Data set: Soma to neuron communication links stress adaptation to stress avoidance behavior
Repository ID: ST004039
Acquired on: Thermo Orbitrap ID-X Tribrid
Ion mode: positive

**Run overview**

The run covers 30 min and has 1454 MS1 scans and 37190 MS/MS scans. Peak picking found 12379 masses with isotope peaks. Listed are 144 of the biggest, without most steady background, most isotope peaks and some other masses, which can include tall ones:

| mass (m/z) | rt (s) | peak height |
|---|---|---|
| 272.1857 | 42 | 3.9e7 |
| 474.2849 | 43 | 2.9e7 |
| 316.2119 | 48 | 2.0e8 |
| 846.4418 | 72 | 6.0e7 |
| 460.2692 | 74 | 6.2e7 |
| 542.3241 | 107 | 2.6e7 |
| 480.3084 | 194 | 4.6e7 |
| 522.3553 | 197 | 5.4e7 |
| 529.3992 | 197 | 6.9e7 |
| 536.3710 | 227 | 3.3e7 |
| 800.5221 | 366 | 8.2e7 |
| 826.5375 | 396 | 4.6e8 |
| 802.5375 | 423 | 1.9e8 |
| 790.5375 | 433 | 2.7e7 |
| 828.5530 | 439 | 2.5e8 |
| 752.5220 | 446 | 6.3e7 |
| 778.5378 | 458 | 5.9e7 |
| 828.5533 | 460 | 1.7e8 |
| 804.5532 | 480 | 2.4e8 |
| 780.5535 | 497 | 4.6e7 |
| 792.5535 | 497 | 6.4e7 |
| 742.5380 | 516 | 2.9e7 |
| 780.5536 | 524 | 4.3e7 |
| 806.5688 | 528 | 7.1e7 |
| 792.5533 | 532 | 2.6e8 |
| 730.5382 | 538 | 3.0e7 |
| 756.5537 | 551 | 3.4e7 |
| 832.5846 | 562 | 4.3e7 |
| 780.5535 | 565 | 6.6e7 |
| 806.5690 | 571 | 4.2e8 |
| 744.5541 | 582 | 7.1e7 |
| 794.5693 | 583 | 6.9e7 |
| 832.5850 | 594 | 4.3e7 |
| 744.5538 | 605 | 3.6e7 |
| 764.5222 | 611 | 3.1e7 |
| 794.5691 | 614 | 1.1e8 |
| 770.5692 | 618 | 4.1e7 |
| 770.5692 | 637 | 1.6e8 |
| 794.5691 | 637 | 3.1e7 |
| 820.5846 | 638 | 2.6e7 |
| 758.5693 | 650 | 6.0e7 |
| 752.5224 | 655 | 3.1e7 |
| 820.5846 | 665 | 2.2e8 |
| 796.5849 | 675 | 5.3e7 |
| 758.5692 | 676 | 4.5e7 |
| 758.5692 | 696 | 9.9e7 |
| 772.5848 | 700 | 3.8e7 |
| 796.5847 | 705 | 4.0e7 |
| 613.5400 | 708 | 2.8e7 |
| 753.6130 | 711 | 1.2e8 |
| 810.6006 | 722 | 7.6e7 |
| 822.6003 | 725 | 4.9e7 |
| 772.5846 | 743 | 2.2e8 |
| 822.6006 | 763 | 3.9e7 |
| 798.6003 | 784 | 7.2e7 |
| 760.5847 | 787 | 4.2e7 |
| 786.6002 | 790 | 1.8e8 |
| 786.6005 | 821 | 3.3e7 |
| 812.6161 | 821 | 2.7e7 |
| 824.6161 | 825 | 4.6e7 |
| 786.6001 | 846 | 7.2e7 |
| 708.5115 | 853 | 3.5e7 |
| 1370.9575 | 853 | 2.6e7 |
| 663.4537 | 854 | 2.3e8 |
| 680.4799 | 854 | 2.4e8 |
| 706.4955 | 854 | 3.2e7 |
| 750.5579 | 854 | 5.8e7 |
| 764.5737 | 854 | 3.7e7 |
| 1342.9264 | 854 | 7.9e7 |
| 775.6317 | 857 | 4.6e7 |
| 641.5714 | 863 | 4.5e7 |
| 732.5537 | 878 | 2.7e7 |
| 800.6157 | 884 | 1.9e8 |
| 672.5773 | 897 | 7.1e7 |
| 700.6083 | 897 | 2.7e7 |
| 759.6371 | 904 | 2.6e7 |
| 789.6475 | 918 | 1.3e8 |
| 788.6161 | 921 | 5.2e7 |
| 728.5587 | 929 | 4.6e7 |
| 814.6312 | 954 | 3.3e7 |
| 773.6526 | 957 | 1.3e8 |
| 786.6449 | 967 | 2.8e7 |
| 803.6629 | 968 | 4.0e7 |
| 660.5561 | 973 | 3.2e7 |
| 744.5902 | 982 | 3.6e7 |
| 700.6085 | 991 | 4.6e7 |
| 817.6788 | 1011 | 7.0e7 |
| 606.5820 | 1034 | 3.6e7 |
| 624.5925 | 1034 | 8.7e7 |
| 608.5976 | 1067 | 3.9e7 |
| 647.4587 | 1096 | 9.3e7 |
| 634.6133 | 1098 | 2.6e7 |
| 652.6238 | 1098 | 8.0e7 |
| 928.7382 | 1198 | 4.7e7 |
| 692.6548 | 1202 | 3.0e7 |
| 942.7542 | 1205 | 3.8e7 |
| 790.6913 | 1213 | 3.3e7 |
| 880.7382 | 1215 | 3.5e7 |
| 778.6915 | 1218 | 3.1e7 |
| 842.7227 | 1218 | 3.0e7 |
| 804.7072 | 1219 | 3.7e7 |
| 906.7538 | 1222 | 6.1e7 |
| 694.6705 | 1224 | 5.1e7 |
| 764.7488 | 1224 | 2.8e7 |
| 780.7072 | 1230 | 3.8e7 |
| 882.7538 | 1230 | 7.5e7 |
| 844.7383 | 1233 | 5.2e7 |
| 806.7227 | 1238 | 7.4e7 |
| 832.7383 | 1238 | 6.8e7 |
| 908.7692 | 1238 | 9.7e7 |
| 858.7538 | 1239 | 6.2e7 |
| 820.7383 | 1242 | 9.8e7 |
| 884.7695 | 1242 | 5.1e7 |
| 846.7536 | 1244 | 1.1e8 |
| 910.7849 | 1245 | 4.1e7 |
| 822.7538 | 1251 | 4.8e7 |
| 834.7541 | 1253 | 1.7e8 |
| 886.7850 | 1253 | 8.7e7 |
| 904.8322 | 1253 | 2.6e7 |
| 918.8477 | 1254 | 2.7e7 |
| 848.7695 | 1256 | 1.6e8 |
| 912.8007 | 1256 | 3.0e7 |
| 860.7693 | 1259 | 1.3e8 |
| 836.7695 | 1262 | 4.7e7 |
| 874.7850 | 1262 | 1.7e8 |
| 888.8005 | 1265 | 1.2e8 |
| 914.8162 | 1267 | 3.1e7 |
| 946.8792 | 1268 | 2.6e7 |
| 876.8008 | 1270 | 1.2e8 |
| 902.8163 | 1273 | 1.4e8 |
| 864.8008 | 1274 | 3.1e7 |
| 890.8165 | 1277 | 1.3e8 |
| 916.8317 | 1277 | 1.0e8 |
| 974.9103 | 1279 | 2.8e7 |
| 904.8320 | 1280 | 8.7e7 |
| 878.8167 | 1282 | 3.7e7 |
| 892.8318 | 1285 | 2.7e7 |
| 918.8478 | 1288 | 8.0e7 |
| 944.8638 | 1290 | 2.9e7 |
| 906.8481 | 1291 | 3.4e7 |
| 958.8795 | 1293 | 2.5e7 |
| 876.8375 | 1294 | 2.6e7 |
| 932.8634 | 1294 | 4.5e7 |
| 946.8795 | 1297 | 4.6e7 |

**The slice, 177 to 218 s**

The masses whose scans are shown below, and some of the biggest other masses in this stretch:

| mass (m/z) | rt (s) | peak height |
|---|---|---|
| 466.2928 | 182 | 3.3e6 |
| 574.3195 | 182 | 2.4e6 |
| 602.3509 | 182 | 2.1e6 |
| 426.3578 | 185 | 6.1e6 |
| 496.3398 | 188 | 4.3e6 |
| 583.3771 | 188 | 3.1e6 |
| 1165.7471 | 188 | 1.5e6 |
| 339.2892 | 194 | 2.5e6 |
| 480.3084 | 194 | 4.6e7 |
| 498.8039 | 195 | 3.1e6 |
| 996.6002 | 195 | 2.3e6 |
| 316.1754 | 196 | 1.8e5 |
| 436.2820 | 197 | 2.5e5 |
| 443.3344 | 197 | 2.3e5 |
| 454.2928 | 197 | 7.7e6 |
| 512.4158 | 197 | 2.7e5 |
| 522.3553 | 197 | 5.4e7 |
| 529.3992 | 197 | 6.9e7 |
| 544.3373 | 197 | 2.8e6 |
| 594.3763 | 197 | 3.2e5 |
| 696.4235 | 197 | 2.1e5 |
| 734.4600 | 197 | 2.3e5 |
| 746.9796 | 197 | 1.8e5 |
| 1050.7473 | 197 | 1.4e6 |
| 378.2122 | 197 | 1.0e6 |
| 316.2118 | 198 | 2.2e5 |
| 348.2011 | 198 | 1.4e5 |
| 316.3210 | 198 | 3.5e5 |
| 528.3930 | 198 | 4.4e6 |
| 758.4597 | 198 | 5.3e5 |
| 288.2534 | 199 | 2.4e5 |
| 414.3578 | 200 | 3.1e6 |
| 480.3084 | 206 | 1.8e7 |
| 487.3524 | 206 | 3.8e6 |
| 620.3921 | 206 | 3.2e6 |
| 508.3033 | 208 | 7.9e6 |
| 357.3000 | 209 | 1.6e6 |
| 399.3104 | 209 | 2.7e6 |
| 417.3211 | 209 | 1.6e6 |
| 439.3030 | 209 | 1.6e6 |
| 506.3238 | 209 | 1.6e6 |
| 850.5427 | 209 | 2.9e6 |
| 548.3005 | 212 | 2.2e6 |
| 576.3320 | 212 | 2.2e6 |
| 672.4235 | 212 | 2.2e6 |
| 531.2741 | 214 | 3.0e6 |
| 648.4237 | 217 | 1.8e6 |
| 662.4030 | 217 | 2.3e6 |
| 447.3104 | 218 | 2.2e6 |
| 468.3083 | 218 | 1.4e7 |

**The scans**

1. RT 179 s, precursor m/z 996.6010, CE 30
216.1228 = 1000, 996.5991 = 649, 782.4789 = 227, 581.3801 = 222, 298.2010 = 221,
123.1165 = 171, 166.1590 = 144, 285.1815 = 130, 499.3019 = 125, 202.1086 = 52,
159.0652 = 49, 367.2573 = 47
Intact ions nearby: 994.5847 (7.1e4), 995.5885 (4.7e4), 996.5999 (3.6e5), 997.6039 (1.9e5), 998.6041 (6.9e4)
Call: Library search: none. Formula: undetermined. By mass alone: 166.1590 C11H20N+, 123.1165 C9H15+.

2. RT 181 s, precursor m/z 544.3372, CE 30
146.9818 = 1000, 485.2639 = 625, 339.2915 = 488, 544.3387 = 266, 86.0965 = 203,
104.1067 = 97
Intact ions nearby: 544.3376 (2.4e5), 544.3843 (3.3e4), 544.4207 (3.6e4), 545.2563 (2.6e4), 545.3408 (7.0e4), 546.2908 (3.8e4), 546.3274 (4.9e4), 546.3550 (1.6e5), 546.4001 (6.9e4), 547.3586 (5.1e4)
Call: Ion C26H52NNaO7P+, likely [M+Na]+ of C26H52NO7P; structure open. Estimated probability 0.99.
Assigned peaks: 86.0965 = C5H12N+; 104.1067 = C5H14NO+; 146.9818 = C2H5NaO4P+; 339.2915 = C24H37N+•; 485.2639 = C23H43NaO7P+; 544.3387 = C26H52NNaO7P+ precursor

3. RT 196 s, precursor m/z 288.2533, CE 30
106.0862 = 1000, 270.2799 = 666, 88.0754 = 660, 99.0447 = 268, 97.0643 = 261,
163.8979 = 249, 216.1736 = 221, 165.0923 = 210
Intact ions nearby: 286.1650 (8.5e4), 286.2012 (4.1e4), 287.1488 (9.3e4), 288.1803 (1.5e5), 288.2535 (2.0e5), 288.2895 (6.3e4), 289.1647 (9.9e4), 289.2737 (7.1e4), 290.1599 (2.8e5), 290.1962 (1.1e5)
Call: Ion C16H34NO3+, likely [M+H]+ of C16H33NO3; structure open. A better scan would help confirm this. Estimated probability 0.82. The spectrum may be mixed.
Assigned peaks: 88.0754 = C4H10NO+; 97.0643 = C6H9O+; 99.0447 = C5H7O2+; 106.0862 = C4H12NO2+
Chance of each structure for C16H33NO3 [M+H]+: Lauryl diethanolamide, CCCCCCCCCCCC(=O)N(CCO)CCO (29%); something else (71%)

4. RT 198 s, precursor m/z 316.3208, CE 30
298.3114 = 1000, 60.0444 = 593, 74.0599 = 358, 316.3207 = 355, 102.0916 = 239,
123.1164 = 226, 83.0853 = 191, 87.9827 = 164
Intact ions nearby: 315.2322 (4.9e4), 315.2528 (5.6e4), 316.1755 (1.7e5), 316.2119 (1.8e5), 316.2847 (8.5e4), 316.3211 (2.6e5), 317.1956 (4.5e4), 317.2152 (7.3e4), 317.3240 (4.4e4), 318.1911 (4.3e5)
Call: Ion C19H42NO2+, likely [M+H]+ of C19H41NO2; structure open. Estimated probability 0.77. The spectrum may be mixed.
Assigned peaks: 60.0444 = C2H6NO+; 74.0599 = C3H8NO+; 83.0853 = C6H11+; 102.0916 = C5H12NO+; 123.1164 = C9H15+; 316.3207 = C19H42NO2+ precursor

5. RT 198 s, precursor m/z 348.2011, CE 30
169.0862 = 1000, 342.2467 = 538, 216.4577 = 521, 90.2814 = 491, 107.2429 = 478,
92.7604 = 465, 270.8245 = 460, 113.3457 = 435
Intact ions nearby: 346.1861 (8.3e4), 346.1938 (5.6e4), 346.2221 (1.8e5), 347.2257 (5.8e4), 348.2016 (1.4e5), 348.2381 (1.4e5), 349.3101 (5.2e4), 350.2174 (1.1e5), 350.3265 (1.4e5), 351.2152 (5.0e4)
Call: Best ion formula, uncertain: C16H30NO7+. Another ion of the same compound would help confirm this. Much of the strong signal is not assigned to this ion. The spectrum may be mixed.

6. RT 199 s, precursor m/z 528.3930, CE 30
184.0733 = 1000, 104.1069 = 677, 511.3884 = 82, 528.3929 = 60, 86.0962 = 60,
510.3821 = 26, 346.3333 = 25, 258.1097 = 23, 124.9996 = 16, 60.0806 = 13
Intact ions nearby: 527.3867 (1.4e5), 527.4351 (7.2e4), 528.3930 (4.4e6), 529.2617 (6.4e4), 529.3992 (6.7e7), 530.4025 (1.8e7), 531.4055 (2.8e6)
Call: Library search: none. Formula: undetermined. By mass alone: 104.1069 C5H14NO+, 86.0962 C5H12N+. Possible markers: 104.1069 (choline).

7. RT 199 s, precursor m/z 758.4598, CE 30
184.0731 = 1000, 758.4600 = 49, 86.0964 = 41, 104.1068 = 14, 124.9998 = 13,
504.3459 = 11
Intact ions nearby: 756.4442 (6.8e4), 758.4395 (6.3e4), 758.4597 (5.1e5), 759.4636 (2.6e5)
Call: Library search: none. Ranked ion formulas (unconfirmed): C44H65NNaO8+, score 0.31.

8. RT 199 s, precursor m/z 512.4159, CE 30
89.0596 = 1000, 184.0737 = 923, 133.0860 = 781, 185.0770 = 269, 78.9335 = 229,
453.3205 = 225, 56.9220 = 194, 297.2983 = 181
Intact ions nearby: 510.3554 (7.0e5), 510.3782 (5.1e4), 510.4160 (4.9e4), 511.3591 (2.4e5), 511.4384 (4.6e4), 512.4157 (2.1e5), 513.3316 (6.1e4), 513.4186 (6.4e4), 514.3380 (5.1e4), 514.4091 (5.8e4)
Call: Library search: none. Formula: undetermined. By mass alone: 133.0860 C6H13O3+, 89.0596 C4H9O2+. Possible markers: 133.0860 (polyethylene glycol unit), 89.0596 (polyethylene glycol unit).

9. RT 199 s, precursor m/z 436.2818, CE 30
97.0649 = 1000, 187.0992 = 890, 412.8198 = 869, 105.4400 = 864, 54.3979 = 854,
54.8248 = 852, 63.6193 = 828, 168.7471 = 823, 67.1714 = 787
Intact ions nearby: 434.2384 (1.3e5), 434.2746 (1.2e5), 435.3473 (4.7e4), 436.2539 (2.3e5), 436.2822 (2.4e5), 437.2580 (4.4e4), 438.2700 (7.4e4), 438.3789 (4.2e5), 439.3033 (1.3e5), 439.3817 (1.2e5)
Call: Best ion formula, uncertain: C21H43NO6P+. Another ion of the same compound would help confirm this. Much of the strong signal is not assigned to this ion.

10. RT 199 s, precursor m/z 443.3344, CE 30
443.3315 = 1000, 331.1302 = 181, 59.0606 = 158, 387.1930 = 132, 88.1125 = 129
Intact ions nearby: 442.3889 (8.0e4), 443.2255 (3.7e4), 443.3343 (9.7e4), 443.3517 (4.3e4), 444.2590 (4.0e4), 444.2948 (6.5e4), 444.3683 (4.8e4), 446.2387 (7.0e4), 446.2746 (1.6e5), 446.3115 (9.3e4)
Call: Composition C23H48NaO6+; not identified further. Another ion of the same compound would help confirm this.

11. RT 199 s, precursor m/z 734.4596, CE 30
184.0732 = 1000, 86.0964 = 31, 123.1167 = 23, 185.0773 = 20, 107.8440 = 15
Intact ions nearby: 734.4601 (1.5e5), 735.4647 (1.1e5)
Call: Best ion formula, uncertain: C37H69NO11P+. Estimated probability 0.58.
Assigned peaks: 184.0732 = C5H15NO4P+

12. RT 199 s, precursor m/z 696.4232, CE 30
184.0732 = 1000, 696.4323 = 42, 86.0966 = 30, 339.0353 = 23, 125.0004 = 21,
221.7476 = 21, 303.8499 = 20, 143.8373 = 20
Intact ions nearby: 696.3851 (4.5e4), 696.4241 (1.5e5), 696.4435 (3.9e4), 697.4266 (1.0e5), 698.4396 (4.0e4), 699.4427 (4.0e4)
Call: Best ion formula, uncertain: C37H63NO9P+. Another ion of the same compound would help confirm this. Estimated probability 0.50.
Assigned peaks: 184.0732 = C5H15NO4P+

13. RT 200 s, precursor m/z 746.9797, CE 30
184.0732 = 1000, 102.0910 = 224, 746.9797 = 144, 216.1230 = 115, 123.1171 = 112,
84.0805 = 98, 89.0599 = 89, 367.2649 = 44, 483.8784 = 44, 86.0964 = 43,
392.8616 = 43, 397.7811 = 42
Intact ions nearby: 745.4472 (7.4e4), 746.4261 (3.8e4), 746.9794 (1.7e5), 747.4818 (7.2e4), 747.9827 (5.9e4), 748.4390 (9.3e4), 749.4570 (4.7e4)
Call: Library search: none. Formula: undetermined. By mass alone: 123.1171 C9H15+, 102.0910 C5H12NO+, 89.0599 C4H9O2+, 84.0805 C5H10N+.

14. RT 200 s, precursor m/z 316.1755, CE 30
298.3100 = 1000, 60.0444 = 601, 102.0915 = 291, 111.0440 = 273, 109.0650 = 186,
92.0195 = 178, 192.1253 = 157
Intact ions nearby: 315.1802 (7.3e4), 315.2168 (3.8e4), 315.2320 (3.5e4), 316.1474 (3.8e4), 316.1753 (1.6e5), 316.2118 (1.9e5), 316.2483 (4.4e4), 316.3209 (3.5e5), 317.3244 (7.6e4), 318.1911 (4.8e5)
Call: Composition C15H26NO6+; not identified further. A better scan would help confirm this. Estimated probability 0.91. The spectrum may be mixed.
Assigned peaks: 60.0444 = C2H6NO+; 102.0915 = C5H12NO+; 109.0650 = C7H9O+; 111.0440 = C6H7O2+

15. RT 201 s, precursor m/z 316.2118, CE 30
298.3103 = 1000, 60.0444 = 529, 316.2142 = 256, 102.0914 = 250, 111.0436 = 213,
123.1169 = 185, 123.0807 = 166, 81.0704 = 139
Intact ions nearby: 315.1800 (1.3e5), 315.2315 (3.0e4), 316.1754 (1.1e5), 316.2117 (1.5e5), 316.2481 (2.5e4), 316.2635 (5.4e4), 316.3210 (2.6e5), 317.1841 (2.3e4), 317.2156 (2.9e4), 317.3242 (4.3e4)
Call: Composition C16H30NO5+; not identified further. A better scan would help confirm this. Estimated probability 0.94. The spectrum may be mixed.
Assigned peaks: 60.0444 = C2H6NO+; 81.0704 = C6H9+; 102.0914 = C5H12NO+; 111.0436 = C6H7O2+; 123.0807 = C8H11O+; 123.1169 = C9H15+; 316.2142 = C16H30NO5+ precursor

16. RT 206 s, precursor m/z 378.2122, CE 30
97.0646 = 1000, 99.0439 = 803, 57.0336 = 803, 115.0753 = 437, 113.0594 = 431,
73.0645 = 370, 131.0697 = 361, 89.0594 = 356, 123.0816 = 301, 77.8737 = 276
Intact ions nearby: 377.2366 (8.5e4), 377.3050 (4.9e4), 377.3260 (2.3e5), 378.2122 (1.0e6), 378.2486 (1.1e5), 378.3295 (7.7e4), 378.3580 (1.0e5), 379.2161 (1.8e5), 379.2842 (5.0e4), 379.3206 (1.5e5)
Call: Composition C17H32NO8+; not identified further. Estimated probability 0.98.
Assigned peaks: 57.0336 = C3H5O+; 73.0645 = C4H9O+; 89.0594 = C4H9O2+; 97.0646 = C6H9O+; 99.0439 = C5H7O2+; 113.0594 = C6H9O2+; 115.0753 = C6H11O2+; 131.0697 = C6H11O3+

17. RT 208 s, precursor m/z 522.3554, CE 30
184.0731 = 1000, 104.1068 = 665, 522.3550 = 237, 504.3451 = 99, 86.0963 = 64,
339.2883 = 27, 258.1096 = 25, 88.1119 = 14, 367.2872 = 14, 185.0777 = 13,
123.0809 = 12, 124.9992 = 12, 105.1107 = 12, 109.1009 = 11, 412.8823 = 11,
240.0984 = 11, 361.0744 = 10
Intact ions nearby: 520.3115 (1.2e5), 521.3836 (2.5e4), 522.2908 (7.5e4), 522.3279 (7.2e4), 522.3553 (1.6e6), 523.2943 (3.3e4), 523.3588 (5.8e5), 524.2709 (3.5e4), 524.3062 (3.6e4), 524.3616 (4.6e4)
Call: This mass peaks at the same time as that of scan 2, and the two masses fit one molecule, C26H52NO7P, as [M+Na]+ there and [M+H]+ here. Lipid: LPC 18:1 (C26H52NO7P, [M+H]+).
Assigned peaks: 86.0963 = C5H12N+; 104.1068 = C5H14NO+; 184.0731 = C5H15NO4P+; 504.3451 = C26H51NO6P+; 522.3550 = C26H53NO7P+ precursor

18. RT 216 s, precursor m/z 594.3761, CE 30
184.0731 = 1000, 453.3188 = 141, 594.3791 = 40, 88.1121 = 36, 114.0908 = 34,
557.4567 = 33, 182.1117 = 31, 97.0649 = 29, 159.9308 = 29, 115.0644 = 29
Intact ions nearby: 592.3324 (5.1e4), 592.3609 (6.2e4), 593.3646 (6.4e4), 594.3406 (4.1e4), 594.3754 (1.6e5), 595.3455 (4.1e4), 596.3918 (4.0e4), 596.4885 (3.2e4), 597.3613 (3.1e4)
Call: Composition C29H57NO9P+; not identified further. Estimated probability 0.92.
Assigned peaks: 184.0731 = C5H15NO4P+; 594.3791 = C29H57NO9P+ precursor

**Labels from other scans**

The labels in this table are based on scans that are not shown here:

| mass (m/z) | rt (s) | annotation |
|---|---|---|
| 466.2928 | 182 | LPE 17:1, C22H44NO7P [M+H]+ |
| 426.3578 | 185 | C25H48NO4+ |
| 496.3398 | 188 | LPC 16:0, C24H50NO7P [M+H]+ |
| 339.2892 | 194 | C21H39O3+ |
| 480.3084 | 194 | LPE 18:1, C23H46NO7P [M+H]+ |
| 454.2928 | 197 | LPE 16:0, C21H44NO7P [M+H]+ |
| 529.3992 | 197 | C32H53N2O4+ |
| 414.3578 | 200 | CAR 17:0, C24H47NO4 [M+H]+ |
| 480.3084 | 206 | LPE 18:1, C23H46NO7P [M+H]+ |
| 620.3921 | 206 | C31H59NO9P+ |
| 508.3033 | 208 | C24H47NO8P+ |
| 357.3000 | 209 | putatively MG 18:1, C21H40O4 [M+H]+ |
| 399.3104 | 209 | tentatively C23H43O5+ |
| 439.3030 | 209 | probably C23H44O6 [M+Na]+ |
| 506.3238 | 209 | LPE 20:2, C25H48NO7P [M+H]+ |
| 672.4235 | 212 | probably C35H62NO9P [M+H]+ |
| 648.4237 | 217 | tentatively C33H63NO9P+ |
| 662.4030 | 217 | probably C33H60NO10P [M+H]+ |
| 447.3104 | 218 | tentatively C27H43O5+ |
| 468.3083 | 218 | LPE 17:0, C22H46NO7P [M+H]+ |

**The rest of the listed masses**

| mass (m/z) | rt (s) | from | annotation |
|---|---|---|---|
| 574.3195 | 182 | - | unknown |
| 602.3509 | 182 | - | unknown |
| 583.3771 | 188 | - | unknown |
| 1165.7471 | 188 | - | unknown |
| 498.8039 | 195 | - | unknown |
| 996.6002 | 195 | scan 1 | unknown |
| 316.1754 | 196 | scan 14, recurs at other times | probably C15H26NO6+ (the spectrum may be mixed) (perhaps background, or a peak's tail) |
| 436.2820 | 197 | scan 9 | tentatively C21H43NO6P+ (the spectrum may be mixed) |
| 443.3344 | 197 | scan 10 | probably C23H48NaO6+ |
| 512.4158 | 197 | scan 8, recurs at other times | unknown (perhaps background, or a peak's tail) |
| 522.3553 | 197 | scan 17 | LPC 18:1, C26H52NO7P [M+H]+ |
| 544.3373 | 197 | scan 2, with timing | probably [M+Na]+ of the molecule that gives 522.3553 (LPC 18:1) |
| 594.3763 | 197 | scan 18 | C29H57NO9P+ |
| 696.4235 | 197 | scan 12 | tentatively C37H63NO9P+ |
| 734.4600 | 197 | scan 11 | tentatively C37H69NO11P+ |
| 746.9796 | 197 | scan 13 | unknown |
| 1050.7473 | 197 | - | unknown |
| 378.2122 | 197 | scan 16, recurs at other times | C17H32NO8+ (perhaps background, or a peak's tail) |
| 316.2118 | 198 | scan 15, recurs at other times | probably C16H30NO5+ (the spectrum may be mixed) (perhaps background, or a peak's tail) |
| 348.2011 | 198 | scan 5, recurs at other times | tentatively C16H30NO7+ (the spectrum may be mixed) (perhaps background, or a peak's tail) |
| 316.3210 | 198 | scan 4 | probably C19H41NO2 [M+H]+ (the spectrum may be mixed) |
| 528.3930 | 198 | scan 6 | unknown |
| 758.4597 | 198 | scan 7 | unknown |
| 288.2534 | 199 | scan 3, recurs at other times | probably C16H33NO3 [M+H]+ (the spectrum may be mixed) (perhaps background, or a peak's tail) |
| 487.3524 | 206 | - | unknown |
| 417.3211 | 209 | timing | probably [M+H]+ of the molecule that gives 439.3030 (C23H44O6) |
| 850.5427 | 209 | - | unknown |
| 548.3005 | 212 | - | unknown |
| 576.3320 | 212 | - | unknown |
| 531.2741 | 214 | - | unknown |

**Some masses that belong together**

- At 197 s, 2 masses probably come from one molecule, LPC 18:1 (C26H52NO7P): 522.3553 [M+H]+ and 544.3373 [M+Na]+.
- At 209 s, 2 masses probably come from one molecule, C23H44O6: 439.3030 [M+Na]+ and 417.3211 [M+H]+.